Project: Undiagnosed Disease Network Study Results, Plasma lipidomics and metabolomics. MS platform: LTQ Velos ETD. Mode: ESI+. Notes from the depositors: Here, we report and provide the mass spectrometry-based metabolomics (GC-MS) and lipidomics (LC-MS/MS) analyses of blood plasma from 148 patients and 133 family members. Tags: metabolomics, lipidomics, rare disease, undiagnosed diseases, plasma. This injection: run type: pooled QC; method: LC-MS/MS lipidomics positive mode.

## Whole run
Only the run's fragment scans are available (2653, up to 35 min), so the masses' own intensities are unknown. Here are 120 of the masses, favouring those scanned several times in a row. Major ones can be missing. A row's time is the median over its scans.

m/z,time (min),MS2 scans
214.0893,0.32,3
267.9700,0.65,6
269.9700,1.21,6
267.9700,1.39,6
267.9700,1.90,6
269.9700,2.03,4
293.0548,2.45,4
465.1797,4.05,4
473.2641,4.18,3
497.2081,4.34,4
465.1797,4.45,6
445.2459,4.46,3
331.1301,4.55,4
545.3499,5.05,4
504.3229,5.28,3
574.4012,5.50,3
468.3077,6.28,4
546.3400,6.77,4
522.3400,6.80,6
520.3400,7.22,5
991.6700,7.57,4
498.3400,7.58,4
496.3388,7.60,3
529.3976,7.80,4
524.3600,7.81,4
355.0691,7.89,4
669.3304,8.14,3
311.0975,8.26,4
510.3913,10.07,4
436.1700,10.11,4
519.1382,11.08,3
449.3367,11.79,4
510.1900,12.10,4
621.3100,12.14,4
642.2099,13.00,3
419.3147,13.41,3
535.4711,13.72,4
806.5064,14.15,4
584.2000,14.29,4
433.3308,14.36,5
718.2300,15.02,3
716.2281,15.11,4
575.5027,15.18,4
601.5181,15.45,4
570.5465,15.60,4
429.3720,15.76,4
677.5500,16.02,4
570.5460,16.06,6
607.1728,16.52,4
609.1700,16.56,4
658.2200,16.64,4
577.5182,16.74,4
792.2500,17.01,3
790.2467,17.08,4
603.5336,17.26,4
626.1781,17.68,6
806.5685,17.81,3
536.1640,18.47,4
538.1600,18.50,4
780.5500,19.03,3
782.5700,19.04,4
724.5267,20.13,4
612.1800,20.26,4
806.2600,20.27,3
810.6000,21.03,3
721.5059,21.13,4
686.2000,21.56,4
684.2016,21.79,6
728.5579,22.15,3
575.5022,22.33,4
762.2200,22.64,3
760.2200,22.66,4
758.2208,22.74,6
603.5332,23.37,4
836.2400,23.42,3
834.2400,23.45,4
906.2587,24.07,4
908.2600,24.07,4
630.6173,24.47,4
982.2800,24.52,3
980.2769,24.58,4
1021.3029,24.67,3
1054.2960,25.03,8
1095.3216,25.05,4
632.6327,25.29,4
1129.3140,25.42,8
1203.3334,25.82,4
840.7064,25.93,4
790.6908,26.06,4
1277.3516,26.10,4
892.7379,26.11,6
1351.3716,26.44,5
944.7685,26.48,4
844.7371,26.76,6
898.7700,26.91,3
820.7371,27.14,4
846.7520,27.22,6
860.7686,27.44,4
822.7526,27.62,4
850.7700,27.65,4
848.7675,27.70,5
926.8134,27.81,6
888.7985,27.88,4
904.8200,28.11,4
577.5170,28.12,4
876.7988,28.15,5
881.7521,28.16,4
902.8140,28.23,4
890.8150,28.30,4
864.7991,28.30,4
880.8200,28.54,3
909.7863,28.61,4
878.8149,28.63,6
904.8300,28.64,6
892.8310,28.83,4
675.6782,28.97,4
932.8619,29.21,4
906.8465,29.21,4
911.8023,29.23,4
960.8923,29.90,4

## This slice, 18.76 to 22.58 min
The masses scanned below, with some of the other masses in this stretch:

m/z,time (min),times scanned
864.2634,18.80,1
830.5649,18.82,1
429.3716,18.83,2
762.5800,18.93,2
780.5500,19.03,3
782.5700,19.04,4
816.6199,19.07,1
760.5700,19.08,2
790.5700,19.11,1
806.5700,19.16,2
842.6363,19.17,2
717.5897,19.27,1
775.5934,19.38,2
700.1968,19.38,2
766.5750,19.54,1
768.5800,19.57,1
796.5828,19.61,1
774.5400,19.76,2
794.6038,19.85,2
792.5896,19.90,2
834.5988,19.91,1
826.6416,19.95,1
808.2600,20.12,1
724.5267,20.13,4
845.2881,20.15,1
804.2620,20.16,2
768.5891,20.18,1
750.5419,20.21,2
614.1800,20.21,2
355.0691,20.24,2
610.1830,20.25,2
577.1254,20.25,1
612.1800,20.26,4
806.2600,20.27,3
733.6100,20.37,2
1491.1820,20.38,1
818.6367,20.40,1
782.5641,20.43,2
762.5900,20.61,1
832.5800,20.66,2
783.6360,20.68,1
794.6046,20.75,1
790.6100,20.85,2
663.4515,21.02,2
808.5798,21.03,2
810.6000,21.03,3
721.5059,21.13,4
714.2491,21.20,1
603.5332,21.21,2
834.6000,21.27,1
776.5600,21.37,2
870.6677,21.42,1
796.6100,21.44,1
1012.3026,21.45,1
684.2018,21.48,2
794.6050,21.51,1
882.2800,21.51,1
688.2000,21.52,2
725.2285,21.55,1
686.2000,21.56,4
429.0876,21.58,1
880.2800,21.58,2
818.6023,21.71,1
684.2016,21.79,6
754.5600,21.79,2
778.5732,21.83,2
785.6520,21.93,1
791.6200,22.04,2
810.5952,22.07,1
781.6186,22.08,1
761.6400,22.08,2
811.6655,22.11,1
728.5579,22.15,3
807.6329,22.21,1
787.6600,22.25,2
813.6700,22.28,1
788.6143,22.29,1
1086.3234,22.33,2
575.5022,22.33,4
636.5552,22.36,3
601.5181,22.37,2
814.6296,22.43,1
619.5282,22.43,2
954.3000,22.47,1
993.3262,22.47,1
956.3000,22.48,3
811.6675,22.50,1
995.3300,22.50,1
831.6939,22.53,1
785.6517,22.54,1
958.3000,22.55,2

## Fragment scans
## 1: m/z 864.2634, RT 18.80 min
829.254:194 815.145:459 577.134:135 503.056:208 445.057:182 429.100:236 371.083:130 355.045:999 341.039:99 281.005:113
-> Reads as siloxane background ion. This scan alone may not settle the call. (p = 0.93)

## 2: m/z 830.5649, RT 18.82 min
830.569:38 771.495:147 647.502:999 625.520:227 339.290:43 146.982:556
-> Likely formula C46H82NO8P ([M+Na]+, ion C46H82NNaO8P+). (p = 0.78). Likely class: Glycerophospholipids.
Assigned peaks:
  830.569 C46H82NNaO8P+ precursor
  771.495 C43H73NaO8P+ (loss of C3H9N)
  625.520 C41H69O4+
  339.290 C21H39O3+
  146.982 C2H5NaO4P+

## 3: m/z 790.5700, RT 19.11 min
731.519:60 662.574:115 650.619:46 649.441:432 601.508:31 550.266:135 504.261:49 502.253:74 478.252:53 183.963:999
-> Tentative composition C46H81NO7P+. This scan alone may not settle the call.

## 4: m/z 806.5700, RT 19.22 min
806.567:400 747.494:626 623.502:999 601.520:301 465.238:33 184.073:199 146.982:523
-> Likely the lipid PC 36:3 (C44H82NO8P, [M+Na]+). (p = 0.84).
Assigned peaks:
  806.567 C44H82NNaO8P+ precursor
  747.494 C41H73NaO8P+ (loss of C3H9N)
  601.520 C39H69O4+
  146.982 C2H5NaO4P+

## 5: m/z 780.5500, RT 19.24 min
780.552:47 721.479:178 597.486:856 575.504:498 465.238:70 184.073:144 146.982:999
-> Likely formula C42H80NO8P ([M+Na]+, ion C42H80NNaO8P+). (p = 0.83). Likely class: Glycerophospholipids.
Assigned peaks:
  780.552 C42H80NNaO8P+ precursor
  721.479 C39H71NaO8P+ (loss of C3H9N)
  575.504 C37H67O4+
  465.238 C23H39NaO6P+
  146.982 C2H5NaO4P+

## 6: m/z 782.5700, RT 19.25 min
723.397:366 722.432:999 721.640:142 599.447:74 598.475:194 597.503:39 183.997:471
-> Tentative composition C44H81NO8P+. This scan alone may not settle the call. Much of the strong signal is not assigned to this ion.

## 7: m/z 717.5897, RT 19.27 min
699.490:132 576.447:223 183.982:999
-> Tentative composition C40H82N2O6P+. This scan alone may not settle the call. Much of the strong signal is not assigned to this ion.

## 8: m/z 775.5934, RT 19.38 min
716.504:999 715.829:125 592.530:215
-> Tentative composition C42H84N2O8P+.

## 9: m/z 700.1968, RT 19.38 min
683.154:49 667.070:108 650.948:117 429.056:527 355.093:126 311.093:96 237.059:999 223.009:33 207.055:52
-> Reads as siloxane background ion. This scan alone may not settle the call. (p = 0.93)

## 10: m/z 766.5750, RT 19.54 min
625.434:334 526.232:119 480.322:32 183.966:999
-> Tentative composition C44H81NO7P+. This scan alone may not settle the call.

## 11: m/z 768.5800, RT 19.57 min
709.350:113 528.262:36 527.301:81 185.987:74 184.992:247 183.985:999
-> Tentative composition C44H81NO7P+. What was isolated is the M+2 isotope of that ion.

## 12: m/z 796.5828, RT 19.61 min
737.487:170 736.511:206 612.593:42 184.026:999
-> Tentative composition C45H83NO8P+. This scan alone may not settle the call.

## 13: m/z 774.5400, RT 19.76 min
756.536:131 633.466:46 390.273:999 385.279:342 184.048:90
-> Tentative composition C45H77NO7P+. This scan alone may not settle the call. Much of the strong signal is not assigned to this ion.

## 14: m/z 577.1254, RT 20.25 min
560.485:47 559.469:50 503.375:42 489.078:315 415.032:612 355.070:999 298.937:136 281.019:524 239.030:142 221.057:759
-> Reads as siloxane background ion. This scan alone may not settle the call. (p = 0.93)

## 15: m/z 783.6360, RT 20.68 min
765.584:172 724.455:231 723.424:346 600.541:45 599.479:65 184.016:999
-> Likely formula C45H87N2O6P ([M+H]+, ion C45H88N2O6P+). (p = 0.88). Likely class: Sphingolipids. This scan alone may not settle the call.
Assigned peaks:
  599.479 C35H68O5P+
  184.016 C7H7NO3P+

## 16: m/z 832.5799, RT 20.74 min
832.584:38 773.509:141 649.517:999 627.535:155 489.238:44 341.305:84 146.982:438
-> Tentatively the lipid PC 38:4 (C46H84NO8P, [M+Na]+). (p = 0.50).
Assigned peaks:
  832.584 C46H84NNaO8P+ precursor
  773.509 C43H75NaO8P+ (loss of C3H9N)
  627.535 C41H71O4+
  489.238 C25H39NaO6P+
  341.305 C21H41O3+
  146.982 C2H5NaO4P+

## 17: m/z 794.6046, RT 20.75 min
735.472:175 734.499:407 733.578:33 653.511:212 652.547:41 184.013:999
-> Tentatively the lipid PC O-38:5 (C46H84NO7P, [M+H]+). This scan alone may not settle the call. (p = 0.66).
Assigned peaks:
  653.511 C38H72NO5P+•

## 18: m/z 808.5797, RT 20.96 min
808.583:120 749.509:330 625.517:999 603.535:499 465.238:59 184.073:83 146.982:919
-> Likely formula C44H84NO8P ([M+Na]+, ion C44H84NNaO8P+). (p = 0.70). Likely class: Glycerophospholipids.
Assigned peaks:
  808.583 C44H84NNaO8P+ precursor
  749.509 C41H75NaO8P+ (loss of C3H9N)
  603.535 C39H71O4+
  465.238 C23H39NaO6P+
  146.982 C2H5NaO4P+

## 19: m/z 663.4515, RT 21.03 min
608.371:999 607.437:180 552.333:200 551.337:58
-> Ion formula C42H64O4P+; adduct and structure open. This scan alone may not settle the call. Much of the strong signal is not assigned to this ion.

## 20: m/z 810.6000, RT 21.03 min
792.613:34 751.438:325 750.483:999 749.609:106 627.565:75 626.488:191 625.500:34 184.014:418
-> Tentative composition C46H85NO8P+. Much of the strong signal is not assigned to this ion.

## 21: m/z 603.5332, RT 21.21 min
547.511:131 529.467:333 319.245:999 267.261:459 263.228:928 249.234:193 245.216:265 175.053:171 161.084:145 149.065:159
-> Ion formula C39H71O4+; adduct and structure open. This scan alone may not settle the call. Much of the strong signal is not assigned to this ion.

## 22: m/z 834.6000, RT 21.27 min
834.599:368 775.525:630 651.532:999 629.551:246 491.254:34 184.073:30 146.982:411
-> Tentative composition C46H86NNaO8P+. (p = 0.59). Likely class: Glycerophospholipids.
Assigned peaks:
  834.599 C46H86NNaO8P+ precursor
  775.525 C43H77NaO8P+ (loss of C3H9N)
  629.551 C41H73O4+
  146.982 C2H5NaO4P+

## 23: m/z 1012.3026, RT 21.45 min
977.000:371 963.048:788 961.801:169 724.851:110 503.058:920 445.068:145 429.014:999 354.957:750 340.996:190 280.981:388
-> Reads as siloxane background ion. This scan alone may not settle the call. (p = 0.93)

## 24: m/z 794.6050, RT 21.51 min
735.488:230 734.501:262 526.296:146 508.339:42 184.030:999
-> Tentative composition C46H85NO7P+. (p = 0.79). Likely class: Glycerophospholipids. This scan alone may not settle the call.
Assigned peaks:
  508.339 C25H51NO7P+

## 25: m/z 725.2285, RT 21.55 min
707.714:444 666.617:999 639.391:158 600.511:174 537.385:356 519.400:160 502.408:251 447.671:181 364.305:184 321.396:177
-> Tentative composition C33H41O18+. This scan alone may not settle the call. Much of the strong signal is not assigned to this ion.

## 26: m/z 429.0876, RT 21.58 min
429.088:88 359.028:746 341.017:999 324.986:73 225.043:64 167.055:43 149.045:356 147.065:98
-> Reads as siloxane background ion. (p = 0.95)

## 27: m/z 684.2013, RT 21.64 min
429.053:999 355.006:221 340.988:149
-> Reads as siloxane background ion. This scan alone may not settle the call. (p = 0.93)

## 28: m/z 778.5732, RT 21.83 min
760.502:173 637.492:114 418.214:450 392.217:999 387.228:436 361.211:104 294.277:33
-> Ion formula C45H81NO7P+; adduct and structure open. This scan alone may not settle the call.

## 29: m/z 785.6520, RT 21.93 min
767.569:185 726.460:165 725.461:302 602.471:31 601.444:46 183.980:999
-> Tentative composition C45H90N2O6P+.

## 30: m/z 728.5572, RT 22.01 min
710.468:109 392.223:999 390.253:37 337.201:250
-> Tentative composition C41H79NO7P+. This scan alone may not settle the call.

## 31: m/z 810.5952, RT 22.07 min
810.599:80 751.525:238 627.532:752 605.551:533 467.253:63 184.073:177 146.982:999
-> Tentative composition C44H86NNaO8P+. This scan alone may not settle the call. (p = 0.86).
Assigned peaks:
  810.599 C44H86NNaO8P+ precursor
  751.525 C41H77NaO8P+ (loss of C3H9N)
  605.551 C39H73O4+
  467.253 C23H41NaO6P+
  146.982 C2H5NaO4P+

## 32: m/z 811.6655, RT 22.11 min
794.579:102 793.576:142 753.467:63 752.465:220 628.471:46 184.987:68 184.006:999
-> Tentative composition C47H92N2O6P+. Another ion of the same compound would help confirm this.

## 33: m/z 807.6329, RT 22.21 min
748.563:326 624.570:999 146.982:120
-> Tentatively the lipid SM 40:2;O2 (C45H89N2O6P, [M+Na]+). (p = 0.51).
Assigned peaks:
  748.563 C42H80NNaO6P+ (loss of C3H9N)
  146.982 C2H5NaO4P+

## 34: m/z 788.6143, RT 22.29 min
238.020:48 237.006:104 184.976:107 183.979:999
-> Likely formula C44H86NO8P ([M+H]+, ion C44H87NO8P+). (p = 0.72) Likely class: Glycerophospholipids.

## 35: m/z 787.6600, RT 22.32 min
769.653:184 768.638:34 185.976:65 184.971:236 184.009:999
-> Tentative composition C45H90N2O6P+. What was isolated is the M+2 isotope of that ion.

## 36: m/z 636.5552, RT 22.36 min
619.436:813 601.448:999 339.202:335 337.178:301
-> Tentative composition C39H74NO5+. This scan alone may not settle the call. Much of the strong signal is not assigned to this ion.

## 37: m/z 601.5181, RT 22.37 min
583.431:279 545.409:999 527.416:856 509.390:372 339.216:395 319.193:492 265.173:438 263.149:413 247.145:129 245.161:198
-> Tentative composition C39H69O4+. This scan alone may not settle the call. Much of the strong signal is not assigned to this ion.

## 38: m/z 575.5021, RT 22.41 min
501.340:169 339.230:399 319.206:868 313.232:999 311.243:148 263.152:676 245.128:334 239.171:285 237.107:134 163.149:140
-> Ion formula C37H67O4+; adduct and structure open. This scan alone may not settle the call. Much of the strong signal is not assigned to this ion.

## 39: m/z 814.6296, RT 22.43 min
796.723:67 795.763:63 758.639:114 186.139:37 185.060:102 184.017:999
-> Likely formula C46H88NO8P ([M+H]+, ion C46H89NO8P+). (p = 0.88). Likely class: Glycerophospholipids. This scan alone may not settle the call.
Assigned peaks:
  758.639 C44H89NO6P+ (loss of C2O2)
  185.060 C12H9O2+
  184.017 C7H7NO3P+

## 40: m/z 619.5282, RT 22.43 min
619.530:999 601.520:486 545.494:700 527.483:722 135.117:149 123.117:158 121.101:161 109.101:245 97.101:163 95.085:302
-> Likely formula C39H70O5 ([M+H]+, ion C39H71O5+). (p = 0.85).
Assigned peaks:
  619.530 C39H71O5+ precursor
  601.520 C39H69O4+ (loss of H2O)
  545.494 C36H65O3+ (loss of C3H6O2)
  527.483 C36H63O2+ (loss of C3H8O3)
  135.117 C10H15+
  123.117 C9H15+
  121.101 C9H13+
  109.101 C8H13+
  97.101 C7H13+
  95.085 C7H11+

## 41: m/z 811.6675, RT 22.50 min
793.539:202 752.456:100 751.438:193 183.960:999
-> Ion formula C47H92N2O6P+; adduct and structure open. This scan alone may not settle the call. Much of the strong signal is not assigned to this ion.

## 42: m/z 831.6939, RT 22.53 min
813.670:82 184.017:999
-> Tentative composition C47H96N2O7P+. This scan alone may not settle the call.

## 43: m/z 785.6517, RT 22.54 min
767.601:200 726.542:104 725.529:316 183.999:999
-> Tentative composition C45H90N2O6P+. This scan alone may not settle the call.

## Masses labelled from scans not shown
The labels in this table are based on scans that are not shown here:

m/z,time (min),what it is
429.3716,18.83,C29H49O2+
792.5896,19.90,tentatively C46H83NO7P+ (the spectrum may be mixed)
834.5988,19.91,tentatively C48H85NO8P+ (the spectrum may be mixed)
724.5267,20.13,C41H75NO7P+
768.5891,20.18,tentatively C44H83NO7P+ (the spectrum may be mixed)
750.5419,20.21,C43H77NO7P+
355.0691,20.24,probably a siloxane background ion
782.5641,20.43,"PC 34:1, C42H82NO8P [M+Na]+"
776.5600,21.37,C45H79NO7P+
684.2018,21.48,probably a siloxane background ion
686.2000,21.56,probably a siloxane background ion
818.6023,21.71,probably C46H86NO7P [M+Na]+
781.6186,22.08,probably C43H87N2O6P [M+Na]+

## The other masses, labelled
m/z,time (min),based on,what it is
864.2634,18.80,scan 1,probably a siloxane background ion
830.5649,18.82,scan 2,probably C46H82NO8P [M+Na]+
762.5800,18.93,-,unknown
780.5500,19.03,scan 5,probably C42H80NO8P [M+Na]+
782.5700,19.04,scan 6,tentatively C44H81NO8P+ (the spectrum may be mixed)
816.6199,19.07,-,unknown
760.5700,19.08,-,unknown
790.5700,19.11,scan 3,tentatively C46H81NO7P+
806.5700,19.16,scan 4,"likely PC 36:3, C44H82NO8P [M+Na]+"
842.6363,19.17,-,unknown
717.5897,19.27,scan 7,tentatively C40H82N2O6P+ (the spectrum may be mixed)
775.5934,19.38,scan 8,tentatively C42H84N2O8P+
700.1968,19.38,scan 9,probably a siloxane background ion
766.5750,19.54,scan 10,tentatively C44H81NO7P+
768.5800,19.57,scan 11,perhaps an isotope peak of C44H81NO7P+
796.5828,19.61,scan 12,tentatively C45H83NO8P+
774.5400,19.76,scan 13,tentatively C45H77NO7P+ (the spectrum may be mixed)
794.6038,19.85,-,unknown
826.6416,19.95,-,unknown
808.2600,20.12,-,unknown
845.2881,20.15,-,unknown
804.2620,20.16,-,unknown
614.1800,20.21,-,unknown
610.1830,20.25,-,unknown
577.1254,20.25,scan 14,probably a siloxane background ion
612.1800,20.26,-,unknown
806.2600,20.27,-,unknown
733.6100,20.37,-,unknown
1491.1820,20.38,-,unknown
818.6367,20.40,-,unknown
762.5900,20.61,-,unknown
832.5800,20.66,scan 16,"tentatively PC 38:4, C46H84NO8P [M+Na]+"
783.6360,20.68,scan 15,probably C45H87N2O6P [M+H]+
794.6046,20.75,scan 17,"tentatively PC O-38:5, C46H84NO7P [M+H]+"
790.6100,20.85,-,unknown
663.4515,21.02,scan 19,probably C42H64O4P+ (the spectrum may be mixed)
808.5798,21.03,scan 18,probably C44H84NO8P [M+Na]+
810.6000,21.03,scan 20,tentatively C46H85NO8P+ (the spectrum may be mixed)
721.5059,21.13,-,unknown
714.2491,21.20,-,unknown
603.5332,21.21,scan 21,probably C39H71O4+ (the spectrum may be mixed)
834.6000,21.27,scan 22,tentatively C46H86NNaO8P+
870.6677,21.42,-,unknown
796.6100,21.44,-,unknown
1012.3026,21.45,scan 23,probably a siloxane background ion
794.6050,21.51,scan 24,tentatively C46H85NO7P+
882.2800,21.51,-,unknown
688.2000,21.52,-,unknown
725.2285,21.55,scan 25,tentatively C33H41O18+ (the spectrum may be mixed)
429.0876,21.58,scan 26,probably a siloxane background ion
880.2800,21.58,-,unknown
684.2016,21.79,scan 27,probably a siloxane background ion
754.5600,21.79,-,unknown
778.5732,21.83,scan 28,probably C45H81NO7P+
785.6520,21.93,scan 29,tentatively C45H90N2O6P+
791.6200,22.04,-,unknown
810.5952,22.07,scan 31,tentatively C44H86NNaO8P+
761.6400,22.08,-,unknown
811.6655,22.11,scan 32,tentatively C47H92N2O6P+
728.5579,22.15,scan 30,tentatively C41H79NO7P+
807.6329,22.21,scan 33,"tentatively SM 40:2;O2, C45H89N2O6P [M+Na]+"
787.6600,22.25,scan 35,perhaps an isotope peak of C45H90N2O6P+
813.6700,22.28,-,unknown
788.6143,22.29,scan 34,probably C44H86NO8P [M+H]+
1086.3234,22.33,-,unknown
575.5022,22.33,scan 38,probably C37H67O4+ (the spectrum may be mixed)
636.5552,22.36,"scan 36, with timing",probably [M+NH4]+ of the molecule that gives 619.5282 (C39H70O5)
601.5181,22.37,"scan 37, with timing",probably [M+H-H2O]+ of the molecule that gives 619.5282 (C39H70O5)
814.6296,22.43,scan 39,probably C46H88NO8P [M+H]+
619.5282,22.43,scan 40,probably C39H70O5 [M+H]+
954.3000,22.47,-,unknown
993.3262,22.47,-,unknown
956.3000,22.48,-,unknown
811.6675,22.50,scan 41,probably C47H92N2O6P+ (the spectrum may be mixed)
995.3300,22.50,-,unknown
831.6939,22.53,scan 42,tentatively C47H96N2O7P+
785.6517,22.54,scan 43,tentatively C45H90N2O6P+
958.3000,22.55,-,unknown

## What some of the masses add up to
- At 22.43 min, 3 masses probably come from one molecule, C39H70O5: 619.5282 [M+H]+, 636.5552 [M+NH4]+ and 601.5181 [M+H-H2O]+.